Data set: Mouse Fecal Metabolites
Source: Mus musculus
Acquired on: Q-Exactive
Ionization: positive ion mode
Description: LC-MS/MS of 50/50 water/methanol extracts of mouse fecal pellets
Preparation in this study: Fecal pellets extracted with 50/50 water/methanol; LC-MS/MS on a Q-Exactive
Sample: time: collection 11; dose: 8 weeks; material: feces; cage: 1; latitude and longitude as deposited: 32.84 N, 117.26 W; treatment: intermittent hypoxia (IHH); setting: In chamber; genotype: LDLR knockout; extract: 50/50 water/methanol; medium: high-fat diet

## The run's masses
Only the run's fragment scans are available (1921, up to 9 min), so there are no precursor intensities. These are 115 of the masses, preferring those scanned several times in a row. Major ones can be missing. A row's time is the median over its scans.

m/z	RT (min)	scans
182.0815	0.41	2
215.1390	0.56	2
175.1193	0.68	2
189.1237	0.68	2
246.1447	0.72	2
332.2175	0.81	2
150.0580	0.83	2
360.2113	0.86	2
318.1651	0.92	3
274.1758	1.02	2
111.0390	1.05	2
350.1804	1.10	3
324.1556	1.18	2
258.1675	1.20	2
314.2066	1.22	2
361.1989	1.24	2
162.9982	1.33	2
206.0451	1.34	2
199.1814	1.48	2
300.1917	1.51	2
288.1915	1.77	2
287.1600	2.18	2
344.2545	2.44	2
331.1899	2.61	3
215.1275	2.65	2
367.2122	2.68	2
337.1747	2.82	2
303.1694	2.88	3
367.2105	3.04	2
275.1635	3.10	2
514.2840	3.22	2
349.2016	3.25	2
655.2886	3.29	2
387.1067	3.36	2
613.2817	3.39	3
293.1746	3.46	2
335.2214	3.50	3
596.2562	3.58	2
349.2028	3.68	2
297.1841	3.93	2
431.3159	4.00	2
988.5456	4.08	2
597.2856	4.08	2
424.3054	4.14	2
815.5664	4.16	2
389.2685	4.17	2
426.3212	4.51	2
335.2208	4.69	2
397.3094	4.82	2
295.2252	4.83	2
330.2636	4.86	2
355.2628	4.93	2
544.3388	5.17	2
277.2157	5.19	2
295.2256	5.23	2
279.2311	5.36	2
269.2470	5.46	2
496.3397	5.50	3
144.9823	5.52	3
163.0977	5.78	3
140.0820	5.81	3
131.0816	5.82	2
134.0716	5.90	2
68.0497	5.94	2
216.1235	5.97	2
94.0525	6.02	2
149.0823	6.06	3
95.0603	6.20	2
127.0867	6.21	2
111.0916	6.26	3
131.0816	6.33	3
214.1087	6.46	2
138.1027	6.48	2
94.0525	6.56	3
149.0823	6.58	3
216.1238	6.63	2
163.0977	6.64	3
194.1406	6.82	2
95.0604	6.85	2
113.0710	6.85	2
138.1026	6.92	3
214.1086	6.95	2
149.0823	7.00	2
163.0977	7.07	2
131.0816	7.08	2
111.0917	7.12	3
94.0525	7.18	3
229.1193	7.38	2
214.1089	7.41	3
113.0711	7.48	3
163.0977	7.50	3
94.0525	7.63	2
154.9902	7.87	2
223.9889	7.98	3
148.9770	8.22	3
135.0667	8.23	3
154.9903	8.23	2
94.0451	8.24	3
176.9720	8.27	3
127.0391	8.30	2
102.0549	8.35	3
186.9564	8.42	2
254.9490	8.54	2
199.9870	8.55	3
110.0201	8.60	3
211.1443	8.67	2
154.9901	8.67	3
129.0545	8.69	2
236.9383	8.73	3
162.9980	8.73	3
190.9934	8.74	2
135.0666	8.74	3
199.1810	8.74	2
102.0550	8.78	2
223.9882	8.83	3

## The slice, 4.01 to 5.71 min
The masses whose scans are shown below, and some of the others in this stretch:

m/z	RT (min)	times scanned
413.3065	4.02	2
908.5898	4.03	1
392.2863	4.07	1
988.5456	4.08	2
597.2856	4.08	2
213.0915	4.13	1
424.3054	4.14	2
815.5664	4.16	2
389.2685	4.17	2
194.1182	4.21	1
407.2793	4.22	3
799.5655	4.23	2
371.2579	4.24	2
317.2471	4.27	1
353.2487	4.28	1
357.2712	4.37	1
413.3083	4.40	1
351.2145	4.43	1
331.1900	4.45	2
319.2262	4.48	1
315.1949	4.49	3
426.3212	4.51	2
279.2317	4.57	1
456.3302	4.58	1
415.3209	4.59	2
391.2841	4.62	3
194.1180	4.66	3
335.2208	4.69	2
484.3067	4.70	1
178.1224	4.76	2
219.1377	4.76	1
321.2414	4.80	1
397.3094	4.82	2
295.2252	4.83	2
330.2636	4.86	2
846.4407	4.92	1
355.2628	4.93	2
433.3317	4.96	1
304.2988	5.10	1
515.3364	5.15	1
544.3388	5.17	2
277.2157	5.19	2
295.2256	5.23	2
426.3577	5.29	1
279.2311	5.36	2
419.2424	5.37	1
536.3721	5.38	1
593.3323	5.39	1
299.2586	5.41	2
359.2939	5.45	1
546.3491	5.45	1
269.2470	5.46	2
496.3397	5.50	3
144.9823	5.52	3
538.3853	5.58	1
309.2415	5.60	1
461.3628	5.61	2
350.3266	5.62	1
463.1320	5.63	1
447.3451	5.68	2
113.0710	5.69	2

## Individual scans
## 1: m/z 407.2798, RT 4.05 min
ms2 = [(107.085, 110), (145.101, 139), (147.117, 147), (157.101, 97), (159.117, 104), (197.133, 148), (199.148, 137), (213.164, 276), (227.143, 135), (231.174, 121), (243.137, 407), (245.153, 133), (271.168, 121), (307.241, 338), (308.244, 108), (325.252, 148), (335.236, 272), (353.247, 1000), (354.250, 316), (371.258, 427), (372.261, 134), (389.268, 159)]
Level 2: 3-alpha-7-beta-12-keto | C24H38O5 | [M+H]+ | CC(CCC(=O)O)C1CCC2C3C(O)CC4CC(O)CCC4(C)C3CC(=O)C12C. Compound class: Lipids and lipid-like molecules > Steroids and steroid derivatives.
Annotated peaks: 107.085 C8H11+; 145.101 C11H13+; 147.117 C11H15+; 157.101 C12H13+; 159.117 C12H15+; 197.133 C15H17+; 199.148 C15H19+; 213.164 C16H21+; 231.174 C16H23O+; 245.153 C16H21O2+; 307.241 C23H31+; 325.252 C23H33O+; 335.236 C24H31O+; 353.247 C24H33O2+ loss of 3 H2O; 371.258 C24H35O3+ loss of 2 H2O; 389.268 C24H37O4+ loss of H2O

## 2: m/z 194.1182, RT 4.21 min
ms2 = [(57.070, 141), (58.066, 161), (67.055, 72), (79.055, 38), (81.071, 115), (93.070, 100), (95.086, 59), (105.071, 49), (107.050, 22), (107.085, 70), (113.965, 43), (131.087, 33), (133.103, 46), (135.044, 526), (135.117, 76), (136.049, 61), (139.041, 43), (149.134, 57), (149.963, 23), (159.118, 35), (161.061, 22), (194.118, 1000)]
Ion formula C11H16NO2+; adduct and structure open. Estimated probability 1.00.
Annotated peaks: 57.070 C4H9+; 58.066 C3H8N+; 67.055 C5H7+; 79.055 C6H7+; 81.071 C6H9+; 93.070 C7H9+; 95.086 C7H11+ loss of C4H5NO2; 105.071 C8H9+ loss of C3H7NO2; 107.050 C7H7O+ loss of C4H9NO; 107.085 C8H11+ loss of C3H5NO2; 131.087 C10H11+ loss of CH5NO2; 135.044 C8H7O2+ loss of C3H9N; 135.117 C10H15+ loss of CHNO2; 194.118 C11H16NO2+ precursor

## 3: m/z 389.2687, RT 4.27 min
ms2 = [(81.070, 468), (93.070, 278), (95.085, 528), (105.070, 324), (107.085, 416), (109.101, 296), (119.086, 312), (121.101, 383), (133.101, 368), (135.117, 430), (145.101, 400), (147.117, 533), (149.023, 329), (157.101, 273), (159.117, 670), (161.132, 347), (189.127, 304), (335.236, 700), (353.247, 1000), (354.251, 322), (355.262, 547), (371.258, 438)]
This mass peaks at the same time as that of scan 1, and together they fit one molecule, C24H38O5, as [M+H]+ there and [M+H-H2O]+ here. So this ion is probably C24H37O4+.
Annotated peaks: 81.070 C6H9+; 93.070 C7H9+; 95.085 C7H11+; 105.070 C8H9+; 107.085 C8H11+; 109.101 C8H13+; 119.086 C9H11+; 121.101 C9H13+; 133.101 C10H13+; 135.117 C10H15+; 145.101 C11H13+; 147.117 C11H15+; 149.023 C8H5O3+; 157.101 C12H13+; 159.117 C12H15+; 161.132 C12H17+; 189.127 C13H17O+; 335.236 C24H31O+ loss of 3 H2O; 353.247 C24H33O2+ loss of 2 H2O; 371.258 C24H35O3+ loss of H2O

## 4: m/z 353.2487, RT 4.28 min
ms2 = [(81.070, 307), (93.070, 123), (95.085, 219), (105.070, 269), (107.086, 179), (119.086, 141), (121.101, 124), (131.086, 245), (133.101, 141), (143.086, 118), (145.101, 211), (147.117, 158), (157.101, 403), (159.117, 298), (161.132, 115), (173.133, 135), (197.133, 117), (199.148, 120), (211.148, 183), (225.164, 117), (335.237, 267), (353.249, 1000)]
Ion formula probably C24H33O2+. Possibly formed in the source. Estimated probability 0.81.
Annotated peaks: 81.070 C6H9+; 93.070 C7H9+; 95.085 C7H11+; 105.070 C8H9+; 107.086 C8H11+; 119.086 C9H11+; 121.101 C9H13+; 131.086 C10H11+; 133.101 C10H13+; 143.086 C11H11+; 145.101 C11H13+; 147.117 C11H15+; 157.101 C12H13+; 159.117 C12H15+; 161.132 C12H17+; 173.133 C13H17+; 197.133 C15H17+; 199.148 C15H19+; 211.148 C16H19+; 225.164 C17H21+; 335.237 C24H31O+ loss of H2O; 353.249 C24H33O2+ precursor

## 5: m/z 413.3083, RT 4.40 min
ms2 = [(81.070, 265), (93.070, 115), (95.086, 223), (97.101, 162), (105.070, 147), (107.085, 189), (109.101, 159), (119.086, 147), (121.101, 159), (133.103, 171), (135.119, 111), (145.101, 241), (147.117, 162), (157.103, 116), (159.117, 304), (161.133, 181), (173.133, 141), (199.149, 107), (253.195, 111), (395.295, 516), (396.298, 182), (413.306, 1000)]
Ion formula C27H41O3+; adduct and structure open. Estimated probability 1.00. Class: Steroids and steroid derivatives.
Annotated peaks: 81.070 C6H9+; 93.070 C7H9+; 95.086 C7H11+; 97.101 C7H13+; 105.070 C8H9+; 107.085 C8H11+; 109.101 C8H13+; 119.086 C9H11+; 121.101 C9H13+; 145.101 C11H13+; 147.117 C11H15+; 159.117 C12H15+; 161.133 C12H17+; 173.133 C13H17+; 199.149 C15H19+; 253.195 C19H25+; 395.295 C27H39O2+ loss of H2O; 413.306 C27H41O3+ precursor

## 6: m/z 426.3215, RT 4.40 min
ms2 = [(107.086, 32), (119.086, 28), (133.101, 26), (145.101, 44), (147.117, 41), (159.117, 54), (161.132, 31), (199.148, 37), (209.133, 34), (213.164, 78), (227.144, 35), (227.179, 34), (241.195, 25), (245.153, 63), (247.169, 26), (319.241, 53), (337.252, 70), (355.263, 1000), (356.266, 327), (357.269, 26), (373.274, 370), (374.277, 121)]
Level 2: cholic acid | C24H40O5 | [M+NH4]+ | CC(CCC(=O)O)C1CCC2C3C(O)CC4CC(O)CCC4(C)C3CC(O)C12C.
Annotated peaks: 107.086 C8H11+; 119.086 C9H11+; 133.101 C10H13+; 145.101 C11H13+; 147.117 C11H15+; 159.117 C12H15+; 161.132 C12H17+; 199.148 C15H19+; 209.133 C16H17+; 213.164 C16H21+; 227.144 C16H19O+; 227.179 C17H23+; 337.252 C24H33O+; 355.263 C24H35O2+; 373.274 C24H37O3+ loss of 2 H2O + NH3

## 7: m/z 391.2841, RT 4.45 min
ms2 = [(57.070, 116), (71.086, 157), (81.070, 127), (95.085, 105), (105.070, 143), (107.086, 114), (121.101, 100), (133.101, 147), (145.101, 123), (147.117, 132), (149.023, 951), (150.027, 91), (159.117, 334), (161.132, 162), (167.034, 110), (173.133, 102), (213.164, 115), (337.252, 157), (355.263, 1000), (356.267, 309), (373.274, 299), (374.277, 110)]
Ion formula C24H39O4+; adduct and structure open. Estimated probability 1.00. Class: Steroids and steroid derivatives.
Annotated peaks: 57.070 C4H9+; 71.086 C5H11+; 81.070 C6H9+; 95.085 C7H11+; 105.070 C8H9+; 107.086 C8H11+; 121.101 C9H13+; 133.101 C10H13+; 145.101 C11H13+; 147.117 C11H15+; 149.023 C8H5O3+; 159.117 C12H15+; 161.132 C12H17+; 167.034 C8H7O4+; 173.133 C13H17+; 213.164 C16H21+; 337.252 C24H33O+ loss of 3 H2O; 355.263 C24H35O2+ loss of 2 H2O; 373.274 C24H37O3+ loss of H2O

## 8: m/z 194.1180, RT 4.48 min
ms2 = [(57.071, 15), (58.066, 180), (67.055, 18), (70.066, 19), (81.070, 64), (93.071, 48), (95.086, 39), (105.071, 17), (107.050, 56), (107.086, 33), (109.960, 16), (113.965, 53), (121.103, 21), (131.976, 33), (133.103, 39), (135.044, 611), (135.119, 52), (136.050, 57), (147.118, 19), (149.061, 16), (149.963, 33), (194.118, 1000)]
Ion formula C11H16NO2+; adduct and structure open. Estimated probability 1.00.
Annotated peaks: 58.066 C3H8N+; 81.070 C6H9+; 93.071 C7H9+; 95.086 C7H11+ loss of C4H5NO2; 107.050 C7H7O+ loss of C4H9NO; 107.086 C8H11+ loss of C3H5NO2; 135.044 C8H7O2+ loss of C3H9N; 194.118 C11H16NO2+ precursor

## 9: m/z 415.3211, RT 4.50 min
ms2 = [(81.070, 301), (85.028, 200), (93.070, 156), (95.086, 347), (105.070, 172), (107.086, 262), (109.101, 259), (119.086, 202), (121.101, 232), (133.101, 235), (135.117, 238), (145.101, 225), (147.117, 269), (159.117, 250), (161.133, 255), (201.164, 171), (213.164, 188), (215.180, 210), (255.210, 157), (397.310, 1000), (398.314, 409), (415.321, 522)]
Likely formula C27H46O5 ([M+H-2H2O]+, ion C27H43O3+). Estimated probability 0.94. Class: Steroids and steroid derivatives.
Structure candidates for C27H46O5 [M+H-2H2O]+, most likely first: trihydroxycholestanoic acid, CC(CCCC(C)C1CCC2C3C(O)CC4CC(O)CCC4(C)C3CC(O)C12C)C(=O)O 0.18; CC(CCCC(C)C1CC(O)C2C3C(O)CC4CC(O)CCC4(C)C3CCC12C)C(=O)O 0.05; CC(CCCC(C)C1C(O)CC2C3C(O)CC4CC(O)CCC4(C)C3CCC21C)C(=O)O 0.03; something else 0.74
Annotated peaks: 81.070 C6H9+; 85.028 C4H5O2+; 93.070 C7H9+; 95.086 C7H11+; 105.070 C8H9+; 107.086 C8H11+; 109.101 C8H13+; 119.086 C9H11+; 121.101 C9H13+; 133.101 C10H13+; 135.117 C10H15+; 145.101 C11H13+; 147.117 C11H15+; 159.117 C12H15+; 161.133 C12H17+; 201.164 C15H21+; 213.164 C16H21+; 215.180 C16H23+; 255.210 C19H27+; 397.310 C27H41O2+ loss of H2O; 415.321 C27H43O3+ precursor

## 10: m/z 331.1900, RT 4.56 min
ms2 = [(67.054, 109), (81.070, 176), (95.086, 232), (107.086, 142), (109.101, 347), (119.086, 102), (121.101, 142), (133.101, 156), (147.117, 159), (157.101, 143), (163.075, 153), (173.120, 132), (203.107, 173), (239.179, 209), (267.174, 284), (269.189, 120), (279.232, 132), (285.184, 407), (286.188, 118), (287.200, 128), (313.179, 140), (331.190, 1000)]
Ion formula C20H27O4+; adduct and structure open. Estimated probability 0.99.
Annotated peaks: 67.054 C5H7+; 81.070 C6H9+; 95.086 C7H11+; 107.086 C8H11+; 109.101 C8H13+; 119.086 C9H11+; 121.101 C9H13+; 133.101 C10H13+; 147.117 C11H15+; 157.101 C12H13+; 163.075 C10H11O2+; 203.107 C13H15O2+; 239.179 C18H23+ loss of C2H4O4; 267.174 C19H23O+ loss of CH2O2 + H2O; 269.189 C19H25O+ loss of CH2O3; 285.184 C19H25O2+ loss of CH2O2; 287.200 C19H27O2+ loss of CO2; 313.179 C20H25O3+ loss of H2O; 331.190 C20H27O4+ precursor

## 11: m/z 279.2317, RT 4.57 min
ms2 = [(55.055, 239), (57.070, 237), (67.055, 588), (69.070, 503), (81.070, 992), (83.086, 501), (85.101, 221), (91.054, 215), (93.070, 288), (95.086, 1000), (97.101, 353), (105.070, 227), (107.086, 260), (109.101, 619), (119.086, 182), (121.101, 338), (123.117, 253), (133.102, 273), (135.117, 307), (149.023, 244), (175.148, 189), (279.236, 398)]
Ion formula C18H31O2+; adduct and structure open. Estimated probability 1.00. Class: Fatty Acyls.
Annotated peaks: 55.055 C4H7+; 57.070 C4H9+; 67.055 C5H7+; 69.070 C5H9+; 81.070 C6H9+; 83.086 C6H11+; 85.101 C6H13+; 91.054 C7H7+; 93.070 C7H9+; 95.086 C7H11+; 97.101 C7H13+; 105.070 C8H9+; 107.086 C8H11+; 109.101 C8H13+; 119.086 C9H11+; 121.101 C9H13+; 123.117 C9H15+; 133.102 C10H13+; 135.117 C10H15+; 175.148 C13H19+

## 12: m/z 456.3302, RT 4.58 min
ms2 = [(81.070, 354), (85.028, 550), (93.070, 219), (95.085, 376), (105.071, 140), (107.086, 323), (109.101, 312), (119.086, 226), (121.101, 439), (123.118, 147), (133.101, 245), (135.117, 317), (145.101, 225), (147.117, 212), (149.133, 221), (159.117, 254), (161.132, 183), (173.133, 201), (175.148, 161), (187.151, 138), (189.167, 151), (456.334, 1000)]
acylcarnitine; CAR 18:2;O2; C25H45NO6; [M+H]+. Only the carbons, unsaturation and extra oxygens of the chain are known.
Annotated peaks: 81.070 C6H9+; 85.028 C4H5O2+; 93.070 C7H9+; 95.085 C7H11+; 105.071 C8H9+; 107.086 C8H11+; 109.101 C8H13+; 119.086 C9H11+; 121.101 C9H13+; 133.101 C10H13+; 135.117 C10H15+; 145.101 C11H13+; 147.117 C11H15+; 149.133 C11H17+; 159.117 C12H15+; 161.132 C12H17+; 173.133 C13H17+; 175.148 C13H19+; 456.334 C25H46NO6+ precursor

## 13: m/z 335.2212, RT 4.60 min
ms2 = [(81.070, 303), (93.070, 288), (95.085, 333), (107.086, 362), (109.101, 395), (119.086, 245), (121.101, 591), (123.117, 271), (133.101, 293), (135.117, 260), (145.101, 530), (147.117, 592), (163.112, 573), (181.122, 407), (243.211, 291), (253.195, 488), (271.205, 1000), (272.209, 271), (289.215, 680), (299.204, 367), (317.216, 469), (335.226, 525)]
[M+H]+ of C20H30O4; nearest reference C(=C)C1(C)CC(O)C2(CCC3C(C)(C(=O)O)CCCC3(C)C2=O)C1, or a close isomer. (Organic oxygen compounds > Organooxygen compounds).
Annotated peaks: 107.086 C8H11+; 109.101 C8H13+; 119.086 C9H11+; 121.101 C9H13+; 123.117 C9H15+; 133.101 C10H13+; 135.117 C10H15+; 145.101 C11H13+; 147.117 C11H15+; 163.112 C11H15O+; 243.211 C18H27+ loss of C2H4O4; 253.195 C19H25+; 271.205 C19H27O+ loss of CH2O2 + H2O; 289.215 C19H29O2+ loss of CH2O2

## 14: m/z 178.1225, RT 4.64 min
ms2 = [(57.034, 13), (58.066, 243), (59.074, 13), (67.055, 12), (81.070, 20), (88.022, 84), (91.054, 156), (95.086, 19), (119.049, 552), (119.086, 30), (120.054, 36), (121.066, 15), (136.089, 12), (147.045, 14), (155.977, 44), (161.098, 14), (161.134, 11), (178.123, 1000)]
Ion formula C11H16NO+; adduct and structure open. Estimated probability 1.00.
Structure candidates for C11H16NO [M]+, most likely first: (3-formylphenyl)methyl-trimethylazanium, C[N+](C)(C)Cc1cccc(C=O)c1 0.28; (2-formylphenyl)methyl-trimethylazanium, C[N+](C)(C)Cc1ccccc1C=O 0.27; trimethyl(phenacyl)azanium, C[N+](C)(C)CC(=O)c1ccccc1 0.16; (4-formylphenyl)methyl-trimethylazanium, C[N+](C)(C)Cc1ccc(C=O)cc1 0.04; something else 0.25
Annotated peaks: 58.066 C3H8N+; 91.054 C7H7+ loss of C4H9NO; 119.049 C8H7O+ loss of C3H9N; 119.086 C9H11+ loss of C2H5NO; 178.123 C11H16NO+ precursor

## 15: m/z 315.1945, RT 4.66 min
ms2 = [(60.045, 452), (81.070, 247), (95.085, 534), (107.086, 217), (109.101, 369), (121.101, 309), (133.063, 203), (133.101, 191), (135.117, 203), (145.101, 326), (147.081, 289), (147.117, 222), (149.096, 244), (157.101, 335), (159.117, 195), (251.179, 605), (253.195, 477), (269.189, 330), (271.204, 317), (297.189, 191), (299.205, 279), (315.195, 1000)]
Ion formula C20H27O3+; adduct and structure open. Estimated probability 1.00.
Annotated peaks: 81.070 C6H9+; 95.085 C7H11+; 107.086 C8H11+; 109.101 C8H13+; 121.101 C9H13+; 133.101 C10H13+; 135.117 C10H15+; 145.101 C11H13+; 147.081 C10H11O+; 147.117 C11H15+; 149.096 C10H13O+; 157.101 C12H13+; 159.117 C12H15+; 251.179 C19H23+ loss of CH2O2 + H2O; 253.195 C19H25+ loss of CH2O3; 269.189 C19H25O+ loss of CH2O2; 271.204 C19H27O+ loss of CO2; 315.195 C20H27O3+ precursor

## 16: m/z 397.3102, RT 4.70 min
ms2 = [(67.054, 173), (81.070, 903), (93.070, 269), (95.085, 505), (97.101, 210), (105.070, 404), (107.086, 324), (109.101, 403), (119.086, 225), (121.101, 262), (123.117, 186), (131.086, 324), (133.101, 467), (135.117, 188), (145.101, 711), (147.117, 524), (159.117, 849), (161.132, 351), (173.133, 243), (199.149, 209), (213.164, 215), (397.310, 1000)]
Ion formula C27H41O2+; adduct and structure open. Estimated probability 1.00. Class: Steroids and steroid derivatives.
Annotated peaks: 67.054 C5H7+; 81.070 C6H9+; 93.070 C7H9+; 95.085 C7H11+; 97.101 C7H13+; 105.070 C8H9+; 107.086 C8H11+; 109.101 C8H13+; 119.086 C9H11+; 121.101 C9H13+; 123.117 C9H15+; 131.086 C10H11+; 133.101 C10H13+; 135.117 C10H15+; 145.101 C11H13+; 147.117 C11H15+; 159.117 C12H15+; 161.132 C12H17+; 173.133 C13H17+; 199.149 C15H19+; 213.164 C16H21+; 397.310 C27H41O2+ precursor

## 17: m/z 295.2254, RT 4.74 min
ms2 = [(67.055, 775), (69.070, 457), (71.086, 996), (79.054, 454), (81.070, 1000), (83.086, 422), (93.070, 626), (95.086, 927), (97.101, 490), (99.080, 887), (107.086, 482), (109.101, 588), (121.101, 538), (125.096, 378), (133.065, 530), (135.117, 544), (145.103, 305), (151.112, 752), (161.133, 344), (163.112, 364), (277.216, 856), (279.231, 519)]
Ion formula C18H31O3+; adduct and structure open. Estimated probability 1.00.
Annotated peaks: 67.055 C5H7+; 69.070 C5H9+; 71.086 C5H11+; 79.054 C6H7+; 81.070 C6H9+; 83.086 C6H11+; 93.070 C7H9+; 95.086 C7H11+; 97.101 C7H13+; 99.080 C6H11O+; 107.086 C8H11+; 109.101 C8H13+; 121.101 C9H13+; 125.096 C8H13O+; 133.065 C9H9O+; 135.117 C10H15+; 151.112 C10H15O+; 161.133 C12H17+; 163.112 C11H15O+; 277.216 C18H29O2+ loss of H2O

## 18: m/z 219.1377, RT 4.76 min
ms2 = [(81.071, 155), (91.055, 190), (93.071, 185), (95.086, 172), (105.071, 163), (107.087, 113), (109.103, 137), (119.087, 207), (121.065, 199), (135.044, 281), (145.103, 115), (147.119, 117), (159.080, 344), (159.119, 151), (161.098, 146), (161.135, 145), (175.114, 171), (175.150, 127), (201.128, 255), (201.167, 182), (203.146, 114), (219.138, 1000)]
Ion formula probably C14H19O2+. This spectrum alone may not be enough to confirm it. Estimated probability 0.74.
Annotated peaks: 81.071 C6H9+; 91.055 C7H7+; 93.071 C7H9+; 95.086 C7H11+; 105.071 C8H9+; 107.087 C8H11+; 121.065 C8H9O+ loss of C6H10O; 135.044 C8H7O2+ loss of C6H12; 159.080 C11H11O+ loss of C3H8O; 201.128 C14H17O+ loss of H2O; 219.138 C14H19O2+ precursor

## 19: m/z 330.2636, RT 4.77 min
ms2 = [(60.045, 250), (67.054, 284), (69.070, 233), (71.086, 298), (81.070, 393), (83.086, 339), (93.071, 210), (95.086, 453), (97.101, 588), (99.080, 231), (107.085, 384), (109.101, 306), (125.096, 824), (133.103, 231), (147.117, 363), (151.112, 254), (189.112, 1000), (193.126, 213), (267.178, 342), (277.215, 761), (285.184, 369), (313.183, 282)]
Ion formula C18H36NO4+; adduct and structure open. Estimated probability 0.97.
Annotated peaks: 67.054 C5H7+; 69.070 C5H9+; 71.086 C5H11+; 81.070 C6H9+; 83.086 C6H11+; 93.071 C7H9+; 95.086 C7H11+; 97.101 C7H13+; 99.080 C6H11O+; 107.085 C8H11+; 109.101 C8H13+; 125.096 C8H13O+; 147.117 C11H15+; 151.112 C10H15O+; 189.112 C9H17O4+; 277.215 C18H29O2+ loss of 2 H2O + NH3

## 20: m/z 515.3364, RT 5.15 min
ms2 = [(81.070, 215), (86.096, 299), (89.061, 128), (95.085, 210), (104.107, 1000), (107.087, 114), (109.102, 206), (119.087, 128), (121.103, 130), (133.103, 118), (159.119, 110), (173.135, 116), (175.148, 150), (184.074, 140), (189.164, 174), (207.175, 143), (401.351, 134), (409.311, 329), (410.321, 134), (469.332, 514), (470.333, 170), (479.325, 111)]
Mass differences fit CH2O2 to 469.332. Fragments with one fitting formula: 104.107 C5H14NO+, 95.085 C7H11+, 89.061 C4H9O2+, 86.096 C5H12N+, 81.070 C6H9+. No confident formula. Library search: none.

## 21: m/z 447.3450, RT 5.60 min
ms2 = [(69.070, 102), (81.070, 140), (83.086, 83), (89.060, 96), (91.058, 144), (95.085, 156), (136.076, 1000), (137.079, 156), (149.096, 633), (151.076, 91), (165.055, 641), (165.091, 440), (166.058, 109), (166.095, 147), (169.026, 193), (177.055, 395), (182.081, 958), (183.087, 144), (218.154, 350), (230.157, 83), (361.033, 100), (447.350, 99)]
Ion formula probably C28H47O4+. A better scan would help confirm this. Much of the strong signal is not assigned to this ion.

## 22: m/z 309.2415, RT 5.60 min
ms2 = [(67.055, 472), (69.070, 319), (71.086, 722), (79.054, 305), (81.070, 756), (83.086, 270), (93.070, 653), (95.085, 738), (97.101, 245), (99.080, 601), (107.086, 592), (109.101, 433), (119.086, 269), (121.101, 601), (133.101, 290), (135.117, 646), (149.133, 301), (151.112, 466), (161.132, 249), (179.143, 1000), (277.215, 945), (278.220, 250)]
Probably FA 18:3;O methyl ester, C19H32O3, as [M+H]+. Estimated probability 0.73.
Annotated peaks: 67.055 C5H7+; 69.070 C5H9+; 71.086 C5H11+; 79.054 C6H7+; 81.070 C6H9+; 83.086 C6H11+; 93.070 C7H9+; 95.085 C7H11+; 97.101 C7H13+; 99.080 C6H11O+; 107.086 C8H11+; 109.101 C8H13+; 119.086 C9H11+; 121.101 C9H13+; 133.101 C10H13+; 135.117 C10H15+; 149.133 C11H17+; 151.112 C10H15O+; 161.132 C12H17+; 179.143 C12H19O+; 277.215 C18H29O2+ loss of CH4O

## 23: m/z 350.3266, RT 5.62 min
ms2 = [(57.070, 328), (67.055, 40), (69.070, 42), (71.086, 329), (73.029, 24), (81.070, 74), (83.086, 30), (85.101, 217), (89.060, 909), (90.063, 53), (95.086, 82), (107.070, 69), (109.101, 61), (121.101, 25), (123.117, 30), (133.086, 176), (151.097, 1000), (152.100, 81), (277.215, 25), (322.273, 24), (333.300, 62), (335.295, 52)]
[M+NH4]+ of C19H40O4; a weak lead is 2-[2-(2-tridecoxyethoxy)ethoxy]ethanol, CCCCCCCCCCCCCOCCOCCOCCO or something close to it. Estimated probability 0.58. Class: Organooxygen compounds.
Annotated peaks: 57.070 C4H9+; 67.055 C5H7+; 69.070 C5H9+; 71.086 C5H11+; 81.070 C6H9+; 85.101 C6H13+; 95.086 C7H11+; 107.070 C4H11O3+; 109.101 C8H13+; 151.097 C6H15O4+; 333.300 C19H41O4+ loss of NH3

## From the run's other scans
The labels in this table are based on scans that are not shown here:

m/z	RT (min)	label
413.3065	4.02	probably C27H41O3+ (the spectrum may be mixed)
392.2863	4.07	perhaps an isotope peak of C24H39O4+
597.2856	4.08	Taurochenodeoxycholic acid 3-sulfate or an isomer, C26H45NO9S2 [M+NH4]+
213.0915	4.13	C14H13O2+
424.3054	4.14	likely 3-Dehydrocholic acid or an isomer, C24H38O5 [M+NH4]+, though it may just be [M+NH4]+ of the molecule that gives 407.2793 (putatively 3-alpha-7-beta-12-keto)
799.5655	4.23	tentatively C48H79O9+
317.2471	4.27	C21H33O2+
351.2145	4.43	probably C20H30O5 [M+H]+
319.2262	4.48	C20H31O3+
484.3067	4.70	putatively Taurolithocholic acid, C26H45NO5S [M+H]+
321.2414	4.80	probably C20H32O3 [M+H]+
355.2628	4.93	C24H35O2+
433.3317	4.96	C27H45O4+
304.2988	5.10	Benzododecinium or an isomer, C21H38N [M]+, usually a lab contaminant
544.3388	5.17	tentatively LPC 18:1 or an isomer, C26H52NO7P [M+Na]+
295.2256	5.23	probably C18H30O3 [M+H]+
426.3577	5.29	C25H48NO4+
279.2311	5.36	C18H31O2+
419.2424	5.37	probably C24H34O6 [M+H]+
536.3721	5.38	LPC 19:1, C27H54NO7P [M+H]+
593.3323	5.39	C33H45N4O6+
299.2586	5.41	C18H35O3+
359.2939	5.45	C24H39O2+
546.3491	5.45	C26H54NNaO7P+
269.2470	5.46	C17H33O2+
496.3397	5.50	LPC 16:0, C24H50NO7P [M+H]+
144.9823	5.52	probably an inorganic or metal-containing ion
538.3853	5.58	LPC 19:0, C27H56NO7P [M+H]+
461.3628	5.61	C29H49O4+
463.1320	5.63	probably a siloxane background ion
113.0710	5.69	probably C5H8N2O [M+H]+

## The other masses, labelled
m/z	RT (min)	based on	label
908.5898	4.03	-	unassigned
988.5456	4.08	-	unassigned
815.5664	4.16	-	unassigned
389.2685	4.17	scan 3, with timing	probably [M+H-H2O]+ of the molecule that gives 407.2793 (putatively 3-alpha-7-beta-12-keto)
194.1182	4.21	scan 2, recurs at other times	C11H16NO2+ (perhaps background, or a peak's tail)
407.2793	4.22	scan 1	putatively 3-alpha-7-beta-12-keto, C24H38O5 [M+H]+
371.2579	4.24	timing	probably [M+H-2H2O]+ of the molecule that gives 407.2793 (putatively 3-alpha-7-beta-12-keto)
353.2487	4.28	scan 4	tentatively C24H33O2+
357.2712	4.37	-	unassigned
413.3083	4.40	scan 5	C27H41O3+
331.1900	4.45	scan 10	C20H27O4+
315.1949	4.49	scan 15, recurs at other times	C20H27O3+ (perhaps background, or a peak's tail)
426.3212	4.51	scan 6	putatively cholic acid, C24H40O5 [M+NH4]+
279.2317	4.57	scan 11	C18H31O2+
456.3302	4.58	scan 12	CAR 18:2;O2, C25H45NO6 [M+H]+
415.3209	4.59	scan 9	probably C27H46O5 [M+H-2H2O]+
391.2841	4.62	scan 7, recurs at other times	C24H39O4+ (perhaps background, or a peak's tail)
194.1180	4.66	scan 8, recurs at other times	C11H16NO2+ (perhaps background, or a peak's tail)
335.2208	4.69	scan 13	tentatively C=CC1(C)CC(O)C2(CCC3C(C)(C(=O)O)CCCC3(C)C2=O)C1 or an isomer, C20H30O4 [M+H]+
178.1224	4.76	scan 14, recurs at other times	C11H16NO+ (perhaps background, or a peak's tail)
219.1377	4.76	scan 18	tentatively C14H19O2+
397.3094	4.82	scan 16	C27H41O2+
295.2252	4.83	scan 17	C18H31O3+
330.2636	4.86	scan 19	C18H36NO4+
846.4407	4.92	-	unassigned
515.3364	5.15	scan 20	unassigned
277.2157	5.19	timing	probably [M+H-H2O]+ of the molecule that gives 295.2256 (C18H30O3)
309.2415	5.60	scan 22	likely FA 18:3;O methyl ester, C19H32O3 [M+H]+
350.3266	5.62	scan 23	tentatively 2-[2-(2-tridecoxyethoxy)ethoxy]ethanol or an isomer, C19H40O4 [M+NH4]+, usually a lab contaminant
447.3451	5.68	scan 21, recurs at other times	tentatively C28H47O4+ (the spectrum may be mixed) (perhaps background, or a peak's tail)

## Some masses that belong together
- At 4.22 min, 3 masses probably come from one molecule, putatively 3-alpha-7-beta-12-keto (C24H38O5): 407.2793 [M+H]+, 389.2685 [M+H-H2O]+ and 371.2579 [M+H-2H2O]+.
- At 5.23 min, 2 masses probably come from one molecule, C18H30O3: 295.2256 [M+H]+ and 277.2157 [M+H-H2O]+.